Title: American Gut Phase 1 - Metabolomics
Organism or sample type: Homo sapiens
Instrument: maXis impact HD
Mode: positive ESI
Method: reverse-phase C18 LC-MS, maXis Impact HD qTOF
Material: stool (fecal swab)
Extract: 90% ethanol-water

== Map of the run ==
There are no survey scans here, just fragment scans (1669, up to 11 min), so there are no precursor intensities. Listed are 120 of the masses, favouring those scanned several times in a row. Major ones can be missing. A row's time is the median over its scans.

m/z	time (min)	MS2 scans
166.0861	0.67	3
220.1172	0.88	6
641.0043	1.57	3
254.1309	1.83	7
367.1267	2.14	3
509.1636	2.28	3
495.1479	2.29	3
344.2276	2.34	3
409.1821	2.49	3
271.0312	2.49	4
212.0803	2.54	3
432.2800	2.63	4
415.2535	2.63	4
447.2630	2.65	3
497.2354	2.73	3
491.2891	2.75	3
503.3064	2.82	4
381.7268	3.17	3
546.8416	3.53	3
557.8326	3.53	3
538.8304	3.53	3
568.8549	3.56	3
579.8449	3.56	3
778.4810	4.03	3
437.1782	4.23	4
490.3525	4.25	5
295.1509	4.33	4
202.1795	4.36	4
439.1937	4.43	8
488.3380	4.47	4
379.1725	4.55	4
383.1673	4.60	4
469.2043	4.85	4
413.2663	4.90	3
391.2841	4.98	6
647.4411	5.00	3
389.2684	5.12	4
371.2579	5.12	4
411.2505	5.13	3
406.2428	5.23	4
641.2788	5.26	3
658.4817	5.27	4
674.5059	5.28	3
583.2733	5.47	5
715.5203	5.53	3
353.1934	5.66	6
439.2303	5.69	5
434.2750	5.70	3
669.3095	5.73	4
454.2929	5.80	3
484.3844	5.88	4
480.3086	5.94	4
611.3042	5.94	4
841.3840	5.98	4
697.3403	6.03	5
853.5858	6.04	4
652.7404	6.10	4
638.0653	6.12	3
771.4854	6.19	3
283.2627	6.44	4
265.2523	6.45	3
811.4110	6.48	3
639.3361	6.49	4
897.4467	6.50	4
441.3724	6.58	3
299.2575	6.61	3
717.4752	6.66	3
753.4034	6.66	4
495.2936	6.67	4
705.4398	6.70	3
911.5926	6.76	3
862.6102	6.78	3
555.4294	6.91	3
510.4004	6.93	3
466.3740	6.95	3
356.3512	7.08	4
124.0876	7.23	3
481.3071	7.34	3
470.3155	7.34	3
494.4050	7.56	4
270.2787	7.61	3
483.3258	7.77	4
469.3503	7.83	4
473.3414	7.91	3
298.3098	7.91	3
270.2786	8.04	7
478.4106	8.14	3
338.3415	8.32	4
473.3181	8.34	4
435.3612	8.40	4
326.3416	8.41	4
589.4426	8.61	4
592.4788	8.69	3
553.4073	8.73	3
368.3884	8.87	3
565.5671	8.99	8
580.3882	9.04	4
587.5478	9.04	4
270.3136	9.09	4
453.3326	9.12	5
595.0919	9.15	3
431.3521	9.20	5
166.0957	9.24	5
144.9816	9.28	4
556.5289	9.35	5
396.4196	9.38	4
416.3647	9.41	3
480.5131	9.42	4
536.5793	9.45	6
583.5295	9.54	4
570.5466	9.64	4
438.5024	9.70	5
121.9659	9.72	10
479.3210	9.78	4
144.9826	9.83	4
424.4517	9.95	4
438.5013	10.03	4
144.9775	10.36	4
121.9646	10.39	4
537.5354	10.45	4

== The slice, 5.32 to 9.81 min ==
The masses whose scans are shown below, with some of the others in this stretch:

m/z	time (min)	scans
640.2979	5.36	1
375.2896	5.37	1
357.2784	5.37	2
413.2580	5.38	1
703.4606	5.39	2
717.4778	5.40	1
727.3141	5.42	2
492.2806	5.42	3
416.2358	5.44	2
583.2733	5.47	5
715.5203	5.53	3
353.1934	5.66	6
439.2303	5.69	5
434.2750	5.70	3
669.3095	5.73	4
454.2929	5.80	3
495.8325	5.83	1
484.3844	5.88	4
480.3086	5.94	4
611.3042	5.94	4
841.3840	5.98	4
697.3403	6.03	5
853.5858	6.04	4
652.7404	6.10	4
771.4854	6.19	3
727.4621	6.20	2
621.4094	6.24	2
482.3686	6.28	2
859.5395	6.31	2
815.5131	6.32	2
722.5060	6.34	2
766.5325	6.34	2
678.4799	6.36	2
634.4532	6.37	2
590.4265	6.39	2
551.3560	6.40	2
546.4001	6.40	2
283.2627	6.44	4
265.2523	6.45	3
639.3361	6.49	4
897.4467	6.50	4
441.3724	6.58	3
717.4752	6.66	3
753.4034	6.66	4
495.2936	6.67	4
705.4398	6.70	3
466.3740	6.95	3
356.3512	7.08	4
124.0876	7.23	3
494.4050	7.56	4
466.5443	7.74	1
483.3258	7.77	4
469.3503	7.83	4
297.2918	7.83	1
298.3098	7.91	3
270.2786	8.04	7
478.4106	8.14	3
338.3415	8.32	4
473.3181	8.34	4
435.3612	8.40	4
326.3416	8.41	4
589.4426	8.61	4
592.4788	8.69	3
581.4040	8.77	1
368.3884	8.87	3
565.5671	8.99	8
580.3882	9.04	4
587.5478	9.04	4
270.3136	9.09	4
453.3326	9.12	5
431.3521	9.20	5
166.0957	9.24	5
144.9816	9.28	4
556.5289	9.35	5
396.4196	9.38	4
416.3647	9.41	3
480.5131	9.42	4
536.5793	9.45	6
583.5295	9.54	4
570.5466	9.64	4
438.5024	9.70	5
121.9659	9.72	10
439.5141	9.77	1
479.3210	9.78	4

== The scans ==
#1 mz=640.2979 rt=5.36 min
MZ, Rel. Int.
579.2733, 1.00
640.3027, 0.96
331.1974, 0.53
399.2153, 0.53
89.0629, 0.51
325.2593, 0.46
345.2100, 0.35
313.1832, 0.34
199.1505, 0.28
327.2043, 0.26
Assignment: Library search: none. Formula: undetermined.

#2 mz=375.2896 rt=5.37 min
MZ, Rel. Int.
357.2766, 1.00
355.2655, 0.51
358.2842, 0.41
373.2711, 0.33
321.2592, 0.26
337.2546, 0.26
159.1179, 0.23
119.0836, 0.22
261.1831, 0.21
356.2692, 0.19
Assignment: The ion is C24H39O3+.

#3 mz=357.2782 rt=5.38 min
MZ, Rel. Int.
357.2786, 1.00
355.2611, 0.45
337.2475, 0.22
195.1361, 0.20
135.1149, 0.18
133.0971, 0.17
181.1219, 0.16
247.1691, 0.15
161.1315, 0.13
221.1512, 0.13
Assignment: The ion is C24H37O2+.

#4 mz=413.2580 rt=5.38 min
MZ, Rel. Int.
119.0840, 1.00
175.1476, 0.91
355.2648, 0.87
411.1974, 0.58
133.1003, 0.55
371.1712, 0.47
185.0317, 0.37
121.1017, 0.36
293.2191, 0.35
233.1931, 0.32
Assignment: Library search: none. Formula: undetermined. Neutral losses: C6H12O6 to 233.1931. Fragments with one fitting formula: 121.1017 C9H13+.

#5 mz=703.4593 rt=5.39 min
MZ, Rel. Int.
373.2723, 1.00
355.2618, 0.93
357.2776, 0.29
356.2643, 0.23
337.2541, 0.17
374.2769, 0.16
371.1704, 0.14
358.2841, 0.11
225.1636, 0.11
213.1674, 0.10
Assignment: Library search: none. Formula: undetermined.

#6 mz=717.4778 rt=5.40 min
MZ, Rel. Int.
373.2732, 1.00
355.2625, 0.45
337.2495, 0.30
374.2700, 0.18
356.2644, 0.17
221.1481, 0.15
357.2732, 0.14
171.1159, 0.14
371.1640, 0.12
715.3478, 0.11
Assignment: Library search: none. Formula: undetermined. Fragments with one fitting formula: 171.1159 C13H15+.

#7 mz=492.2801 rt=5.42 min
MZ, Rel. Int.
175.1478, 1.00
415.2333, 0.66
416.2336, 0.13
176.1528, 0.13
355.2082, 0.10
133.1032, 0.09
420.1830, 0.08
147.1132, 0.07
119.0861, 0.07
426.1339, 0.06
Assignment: Likely formula C23H38O10 ([M+NH4]+, ion C23H42NO10+). A better scan would help confirm this.
Peak formulas, by exact mass:
m/z 420.1830 C18H30NO10+ loss of C5H12
m/z 415.2333 C21H35O8+ loss of C2H7NO2
m/z 175.1478 C13H19+
m/z 119.0861 C9H11+

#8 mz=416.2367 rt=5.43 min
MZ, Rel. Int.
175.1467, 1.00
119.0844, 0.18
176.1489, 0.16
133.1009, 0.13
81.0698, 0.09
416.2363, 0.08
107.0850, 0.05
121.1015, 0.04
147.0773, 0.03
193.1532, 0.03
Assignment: [M+H]+ of C23H33N3O2S; best candidate, uncertain: Cc1cc(C(C)(C)C)cc(C)c1CN1CCN(c2ccc(S(N)(=O)=O)cc2)CC1.
Peak formulas, by exact mass:
m/z 416.2363 C23H34N3O2S+ precursor
m/z 175.1467 C13H19+
m/z 119.0844 C9H11+
m/z 107.0850 C8H11+
m/z 81.0698 C6H9+
Chance of each structure for C23H33N3O2S [M+H]+:
Cc1cc(C(C)(C)C)cc(C)c1CN1CCN(c2ccc(S(N)(=O)=O)cc2)CC1 (0.51)
something else (0.49)

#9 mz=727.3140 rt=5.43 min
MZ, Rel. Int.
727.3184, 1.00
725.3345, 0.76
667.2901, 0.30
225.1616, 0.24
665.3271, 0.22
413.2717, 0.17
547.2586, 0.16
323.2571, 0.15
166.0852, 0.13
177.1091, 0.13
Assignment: Tentative composition C33H52NaO16+. A better scan would help confirm this.

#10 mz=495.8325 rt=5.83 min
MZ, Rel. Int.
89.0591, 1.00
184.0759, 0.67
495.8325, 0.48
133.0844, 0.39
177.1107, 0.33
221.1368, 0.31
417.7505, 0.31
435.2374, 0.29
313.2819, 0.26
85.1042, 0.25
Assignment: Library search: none. Formula: undetermined. Fragments with one fitting formula: 89.0591 C4H9O2+. Often a marker: 89.0591 (polyethylene glycol unit); isomers are possible.

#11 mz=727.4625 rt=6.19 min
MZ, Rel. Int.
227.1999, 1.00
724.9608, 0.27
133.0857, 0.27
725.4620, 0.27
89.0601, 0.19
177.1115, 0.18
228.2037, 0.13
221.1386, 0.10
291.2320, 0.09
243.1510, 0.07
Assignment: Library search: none. Candidate ion formulas, none certain: C39H67O12+ 0.15. Fragments with one fitting formula: 89.0601 C4H9O2+. Often a marker: 89.0601 (polyethylene glycol unit); isomers are possible.

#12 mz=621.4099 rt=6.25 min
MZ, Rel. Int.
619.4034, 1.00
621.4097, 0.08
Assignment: Tentative composition C30H60NaO11+. The selected precursor is its M+2 isotope peak.

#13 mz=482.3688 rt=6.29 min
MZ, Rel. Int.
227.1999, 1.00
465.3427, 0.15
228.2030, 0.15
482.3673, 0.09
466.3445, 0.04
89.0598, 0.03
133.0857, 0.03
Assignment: Likely CCCCCCCCCCCC(=O)OCCOCCOCCOCCOCCOCCO or a close isomer (C24H48O8, [M+NH4]+). Likely class: Fatty Acyls.
Peak formulas, by exact mass:
m/z 482.3673 C24H52NO8+ precursor
m/z 465.3427 C24H49O8+ loss of NH3
m/z 227.1999 C14H27O2+

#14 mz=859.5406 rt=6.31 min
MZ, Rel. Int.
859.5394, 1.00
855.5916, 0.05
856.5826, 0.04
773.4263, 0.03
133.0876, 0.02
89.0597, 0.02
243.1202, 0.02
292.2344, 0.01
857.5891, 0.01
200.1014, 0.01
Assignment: Tentative composition C43H80NaO15+.

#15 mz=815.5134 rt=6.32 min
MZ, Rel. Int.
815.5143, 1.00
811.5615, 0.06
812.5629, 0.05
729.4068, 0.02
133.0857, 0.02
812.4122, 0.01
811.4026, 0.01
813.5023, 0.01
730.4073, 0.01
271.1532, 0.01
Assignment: Tentative composition C41H76NaO14+. Another ion of the same compound would help confirm this.

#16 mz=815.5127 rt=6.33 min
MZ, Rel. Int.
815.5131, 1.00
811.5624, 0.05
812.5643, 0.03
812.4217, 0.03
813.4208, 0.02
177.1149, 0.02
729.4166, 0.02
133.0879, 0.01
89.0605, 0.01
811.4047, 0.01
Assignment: Tentative composition C41H76NaO14+. Another ion of the same compound would help confirm this.

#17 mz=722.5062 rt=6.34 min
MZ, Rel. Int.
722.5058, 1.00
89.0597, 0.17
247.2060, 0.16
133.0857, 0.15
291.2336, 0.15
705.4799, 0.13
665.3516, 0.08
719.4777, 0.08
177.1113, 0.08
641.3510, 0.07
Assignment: The ion is C37H72NO12+.

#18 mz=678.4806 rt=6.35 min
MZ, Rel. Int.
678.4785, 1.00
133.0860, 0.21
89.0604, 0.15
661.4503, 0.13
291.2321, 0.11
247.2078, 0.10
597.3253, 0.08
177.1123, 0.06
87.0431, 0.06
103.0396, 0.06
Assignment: Likely formula C35H64O11 ([M+NH4]+, ion C35H68NO11+). Likely class: Phenol ethers.
Peak formulas, by exact mass:
m/z 678.4785 C35H68NO11+ precursor
m/z 661.4503 C35H65O11+ loss of NH3
m/z 291.2321 C19H31O2+
m/z 103.0396 C4H7O3+
m/z 89.0604 C4H9O2+
m/z 87.0431 C4H7O2+
Chance of each structure for C35H64O11 [M+NH4]+:
CCCCCCCCCc1ccc(OCCOCCOCCOCCOCCOCCOCCOCCOCCOCCO)cc1 (0.44)
CC(C)CCCCCCc1ccc(OCCOCCOCCOCCOCCOCCOCCOCCOCCOCCO)cc1 (0.06)
CCCCCCCCCc1ccccc1OCCOCCOCCOCCOCCOCCOCCOCCOCCOCCO (0.05)
something else (0.45)

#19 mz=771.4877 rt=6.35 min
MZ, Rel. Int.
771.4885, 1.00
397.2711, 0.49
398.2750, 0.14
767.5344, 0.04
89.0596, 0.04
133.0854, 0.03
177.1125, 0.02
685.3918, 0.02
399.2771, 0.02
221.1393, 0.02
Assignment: [M+Na]+ of C39H72O13; best candidate, uncertain: CCCCCCCCCc1ccc(OCCOCCOCCOCCOCCOCCOCCOCCOCCOCCOCCOCCO)cc1. Another ion of the same compound would help confirm this.
Peak formulas, by exact mass:
m/z 771.4885 C39H72NaO13+ precursor
m/z 89.0596 C4H9O2+

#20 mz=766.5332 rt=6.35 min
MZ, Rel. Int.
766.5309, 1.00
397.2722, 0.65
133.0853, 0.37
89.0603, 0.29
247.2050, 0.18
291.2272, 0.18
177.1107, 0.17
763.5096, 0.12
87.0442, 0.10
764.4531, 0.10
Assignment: [M+NH4]+ of C39H72O13; best candidate, uncertain: CCCCCCCCCc1ccc(OCCOCCOCCOCCOCCOCCOCCOCCOCCOCCOCCOCCO)cc1. A better scan would help confirm this.
Peak formulas, by exact mass:
m/z 766.5309 C39H76NO13+ precursor
m/z 397.2722 C26H37O3+
m/z 247.2050 C17H27O+
m/z 89.0603 C4H9O2+
m/z 87.0442 C4H7O2+
Chance of each structure for C39H72O13 [M+NH4]+:
CCCCCCCCCc1ccc(OCCOCCOCCOCCOCCOCCOCCOCCOCCOCCOCCOCCO)cc1 (0.62)
something else (0.38)

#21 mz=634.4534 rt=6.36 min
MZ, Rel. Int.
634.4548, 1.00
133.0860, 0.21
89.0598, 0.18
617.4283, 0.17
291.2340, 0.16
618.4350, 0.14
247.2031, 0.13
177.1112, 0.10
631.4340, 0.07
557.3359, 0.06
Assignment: [M+NH4]+ of C33H60O10; best candidate, uncertain: Nonoxynol-9, CCCCCCCCCc1ccc(OCCOCCOCCOCCOCCOCCOCCOCCOCCO)cc1. A better scan would help confirm this.
Peak formulas, by exact mass:
m/z 634.4548 C33H64NO10+ precursor
m/z 617.4283 C33H61O10+ loss of NH3
m/z 89.0598 C4H9O2+
Chance of each structure for C33H60O10 [M+NH4]+:
Nonoxynol-9, CCCCCCCCCc1ccc(OCCOCCOCCOCCOCCOCCOCCOCCOCCO)cc1 (0.57)
something else (0.43)

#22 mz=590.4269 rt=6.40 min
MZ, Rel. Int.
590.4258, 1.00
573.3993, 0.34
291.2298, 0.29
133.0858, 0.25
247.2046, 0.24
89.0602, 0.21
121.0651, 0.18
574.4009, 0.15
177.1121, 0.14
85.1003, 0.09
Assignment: Likely formula C31H56O9 ([M+NH4]+, ion C31H60NO9+).
Peak formulas, by exact mass:
m/z 590.4258 C31H60NO9+ precursor
m/z 573.3993 C31H57O9+ loss of NH3
m/z 291.2298 C19H31O2+
m/z 247.2046 C17H27O+
m/z 121.0651 C8H9O+
m/z 85.1003 C6H13+
Chance of each structure for C31H56O9 [M+NH4]+:
CCCCCCC(C)(C)c1ccc(OCCOCCOCCOCCOCCOCCOCCOCCO)cc1 (0.19)
CCCCCCCCCc1ccc(OCCOCCOCCOCCOCCOCCOCCOCCO)cc1 (0.18)
something else (0.63)

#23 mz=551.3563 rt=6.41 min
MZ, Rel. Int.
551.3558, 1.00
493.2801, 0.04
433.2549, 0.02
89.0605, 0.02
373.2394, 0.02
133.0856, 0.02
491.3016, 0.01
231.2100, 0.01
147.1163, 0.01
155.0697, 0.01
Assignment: Tentative composition C31H51O8+. A better scan would help confirm this.

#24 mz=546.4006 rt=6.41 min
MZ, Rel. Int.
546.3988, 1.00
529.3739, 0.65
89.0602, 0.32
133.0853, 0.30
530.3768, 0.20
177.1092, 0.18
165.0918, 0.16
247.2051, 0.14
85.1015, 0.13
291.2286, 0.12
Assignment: Likely formula C29H52O8 ([M+NH4]+, ion C29H56NO8+). A better scan would help confirm this.
Peak formulas, by exact mass:
m/z 546.3988 C29H56NO8+ precursor
m/z 529.3739 C29H53O8+ loss of NH3
m/z 247.2051 C17H27O+
m/z 85.1015 C6H13+
Chance of each structure for C29H52O8 [M+NH4]+:
CCCCCCCCCc1ccc(OCCOCCOCCOCCOCCOCCOCCO)cc1 (0.31)
CCCCCCCCCc1ccccc1OCCOCCOCCOCCOCCOCCOCCO (0.04)
something else (0.65)

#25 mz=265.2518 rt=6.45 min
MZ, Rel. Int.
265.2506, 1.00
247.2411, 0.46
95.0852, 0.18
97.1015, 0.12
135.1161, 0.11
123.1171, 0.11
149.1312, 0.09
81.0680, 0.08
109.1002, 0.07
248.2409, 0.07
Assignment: The ion is C18H33O+. Likely class: Fatty Acyls.
Peak formulas, by exact mass:
m/z 265.2506 C18H33O+ precursor
m/z 247.2411 C18H31+ loss of H2O
m/z 149.1312 C11H17+
m/z 135.1161 C10H15+
m/z 123.1171 C9H15+
m/z 109.1002 C8H13+
m/z 97.1015 C7H13+
m/z 95.0852 C7H11+

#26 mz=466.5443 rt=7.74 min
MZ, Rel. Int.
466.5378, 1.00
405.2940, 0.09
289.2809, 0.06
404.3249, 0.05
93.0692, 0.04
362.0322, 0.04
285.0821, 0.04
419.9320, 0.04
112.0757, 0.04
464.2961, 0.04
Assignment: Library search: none. Formula: undetermined. Fragments with one fitting formula: 112.0757 C6H10NO+, 93.0692 C7H9+.

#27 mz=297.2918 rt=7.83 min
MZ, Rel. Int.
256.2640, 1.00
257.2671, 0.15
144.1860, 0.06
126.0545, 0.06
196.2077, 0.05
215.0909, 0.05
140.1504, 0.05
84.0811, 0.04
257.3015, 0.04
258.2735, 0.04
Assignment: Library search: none. Candidate ion formulas, none certain: C18H37N2O+ 0.16.

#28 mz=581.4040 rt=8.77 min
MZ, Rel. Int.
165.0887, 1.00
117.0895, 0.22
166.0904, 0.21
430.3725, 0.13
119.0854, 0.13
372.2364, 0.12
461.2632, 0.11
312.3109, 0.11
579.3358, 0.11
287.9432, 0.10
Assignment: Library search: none. Formula: undetermined. Fragments with one fitting formula: 119.0854 C9H11+.

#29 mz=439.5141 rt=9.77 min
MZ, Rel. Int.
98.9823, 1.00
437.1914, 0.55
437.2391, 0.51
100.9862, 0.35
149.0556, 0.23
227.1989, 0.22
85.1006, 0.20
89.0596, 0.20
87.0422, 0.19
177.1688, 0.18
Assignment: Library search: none. Formula: undetermined. Fragments with one fitting formula: 89.0596 C4H9O2+, 85.1006 C6H13+. Often a marker: 89.0596 (polyethylene glycol unit); isomers are possible.

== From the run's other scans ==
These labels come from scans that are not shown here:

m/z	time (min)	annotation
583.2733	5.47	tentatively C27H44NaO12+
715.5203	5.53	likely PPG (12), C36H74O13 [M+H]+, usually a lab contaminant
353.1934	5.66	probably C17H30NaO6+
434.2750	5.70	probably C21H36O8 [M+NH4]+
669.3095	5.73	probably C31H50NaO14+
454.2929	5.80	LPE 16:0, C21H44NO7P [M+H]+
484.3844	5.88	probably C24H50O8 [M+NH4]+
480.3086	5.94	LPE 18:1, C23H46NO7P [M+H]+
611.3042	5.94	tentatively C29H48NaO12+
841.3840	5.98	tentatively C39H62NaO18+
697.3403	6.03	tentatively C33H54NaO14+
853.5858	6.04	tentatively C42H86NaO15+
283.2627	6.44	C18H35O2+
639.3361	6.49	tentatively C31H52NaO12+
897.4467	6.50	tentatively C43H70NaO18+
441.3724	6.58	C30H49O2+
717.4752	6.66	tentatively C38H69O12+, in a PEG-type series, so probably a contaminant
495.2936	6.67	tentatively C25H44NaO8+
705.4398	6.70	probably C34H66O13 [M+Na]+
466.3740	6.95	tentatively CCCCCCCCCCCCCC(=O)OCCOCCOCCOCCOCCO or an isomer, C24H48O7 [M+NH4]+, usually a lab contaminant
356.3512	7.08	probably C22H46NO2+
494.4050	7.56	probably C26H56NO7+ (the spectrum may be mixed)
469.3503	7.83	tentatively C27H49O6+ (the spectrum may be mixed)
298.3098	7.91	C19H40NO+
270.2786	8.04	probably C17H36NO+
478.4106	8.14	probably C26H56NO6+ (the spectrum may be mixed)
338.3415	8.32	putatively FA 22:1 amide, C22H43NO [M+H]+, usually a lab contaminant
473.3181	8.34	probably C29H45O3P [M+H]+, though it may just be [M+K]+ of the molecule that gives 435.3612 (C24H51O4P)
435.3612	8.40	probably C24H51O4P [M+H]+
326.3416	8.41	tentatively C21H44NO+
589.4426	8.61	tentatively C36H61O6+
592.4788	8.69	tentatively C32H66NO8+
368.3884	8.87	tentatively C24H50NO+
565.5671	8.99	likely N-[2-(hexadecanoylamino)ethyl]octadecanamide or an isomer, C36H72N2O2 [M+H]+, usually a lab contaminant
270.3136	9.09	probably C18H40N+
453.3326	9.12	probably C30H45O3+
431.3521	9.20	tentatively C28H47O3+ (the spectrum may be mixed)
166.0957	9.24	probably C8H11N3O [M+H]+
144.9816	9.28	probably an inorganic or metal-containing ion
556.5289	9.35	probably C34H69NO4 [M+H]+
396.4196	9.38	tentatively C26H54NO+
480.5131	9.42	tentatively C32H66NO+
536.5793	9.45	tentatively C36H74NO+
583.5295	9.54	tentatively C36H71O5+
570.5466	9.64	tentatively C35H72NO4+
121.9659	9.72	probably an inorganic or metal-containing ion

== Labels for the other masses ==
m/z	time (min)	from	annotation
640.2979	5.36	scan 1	unlabelled
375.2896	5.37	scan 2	probably C24H39O3+
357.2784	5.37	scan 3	probably C24H37O2+
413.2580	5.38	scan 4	unlabelled
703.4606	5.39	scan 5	unlabelled
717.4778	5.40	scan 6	unlabelled
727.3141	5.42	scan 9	tentatively C33H52NaO16+
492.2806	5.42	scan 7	probably C23H38O10 [M+NH4]+
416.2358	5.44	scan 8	tentatively Cc1cc(C(C)(C)C)cc(C)c1CN1CCN(c2ccc(S(N)(=O)=O)cc2)CC1, C23H33N3O2S [M+H]+
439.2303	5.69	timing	probably [M+Na]+ of the molecule that gives 434.2750 (C21H36O8)
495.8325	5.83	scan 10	unlabelled
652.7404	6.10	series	probably an ethoxylated polymer, in a series with steps of C2H4O
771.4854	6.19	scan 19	tentatively CCCCCCCCCc1ccc(OCCOCCOCCOCCOCCOCCOCCOCCOCCOCCOCCOCCO)cc1, C39H72O13 [M+Na]+, usually a lab contaminant
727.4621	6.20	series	probably an ethoxylated polymer, in a series with steps of C2H4O
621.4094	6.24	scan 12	perhaps an isotope peak of C30H60NaO11+
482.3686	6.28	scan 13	likely CCCCCCCCCCCC(=O)OCCOCCOCCOCCOCCOCCO or an isomer, C24H48O8 [M+NH4]+, usually a lab contaminant
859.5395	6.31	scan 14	tentatively C43H80NaO15+, in a PEG-type series, so probably a contaminant
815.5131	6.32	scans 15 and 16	tentatively C41H76NaO14+, in a PEG-type series, so probably a contaminant
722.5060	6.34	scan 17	probably C37H72NO12+, in a PEG-type series, so probably a contaminant
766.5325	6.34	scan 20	tentatively CCCCCCCCCc1ccc(OCCOCCOCCOCCOCCOCCOCCOCCOCCOCCOCCOCCO)cc1, C39H72O13 [M+NH4]+, usually a lab contaminant
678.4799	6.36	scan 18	probably C35H64O11 [M+NH4]+, in a PEG-type series, so probably a contaminant
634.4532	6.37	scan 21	tentatively Nonoxynol-9, C33H60O10 [M+NH4]+, usually a lab contaminant
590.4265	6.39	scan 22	probably C31H56O9 [M+NH4]+, in a PEG-type series, so probably a contaminant
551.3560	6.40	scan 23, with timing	tentatively C31H51O8+, though it may just be [M+Na]+ of the molecule that gives 546.4001 (C29H52O8)
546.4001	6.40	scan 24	probably C29H52O8 [M+NH4]+, in a PEG-type series, so probably a contaminant
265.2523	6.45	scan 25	C18H33O+
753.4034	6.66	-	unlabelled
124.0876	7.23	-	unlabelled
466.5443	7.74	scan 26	unlabelled
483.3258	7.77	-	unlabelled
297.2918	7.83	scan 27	unlabelled
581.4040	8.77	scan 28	unlabelled
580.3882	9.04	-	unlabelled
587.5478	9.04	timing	probably [M+Na]+ of the molecule that gives 565.5671 (likely N-[2-(hexadecanoylamino)ethyl]octadecanamide or an isomer), usually a lab contaminant
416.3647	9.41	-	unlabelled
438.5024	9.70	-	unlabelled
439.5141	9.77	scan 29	unlabelled
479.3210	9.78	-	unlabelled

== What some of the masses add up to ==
- At 5.70 min, 2 masses probably come from one molecule, C21H36O8: 434.2750 [M+NH4]+ and 439.2303 [M+Na]+.
- At 8.99 min, 2 masses probably come from one molecule, likely N-[2-(hexadecanoylamino)ethyl]octadecanamide or an isomer (C36H72N2O2), usually a lab contaminant: 565.5671 [M+H]+ and 587.5478 [M+Na]+.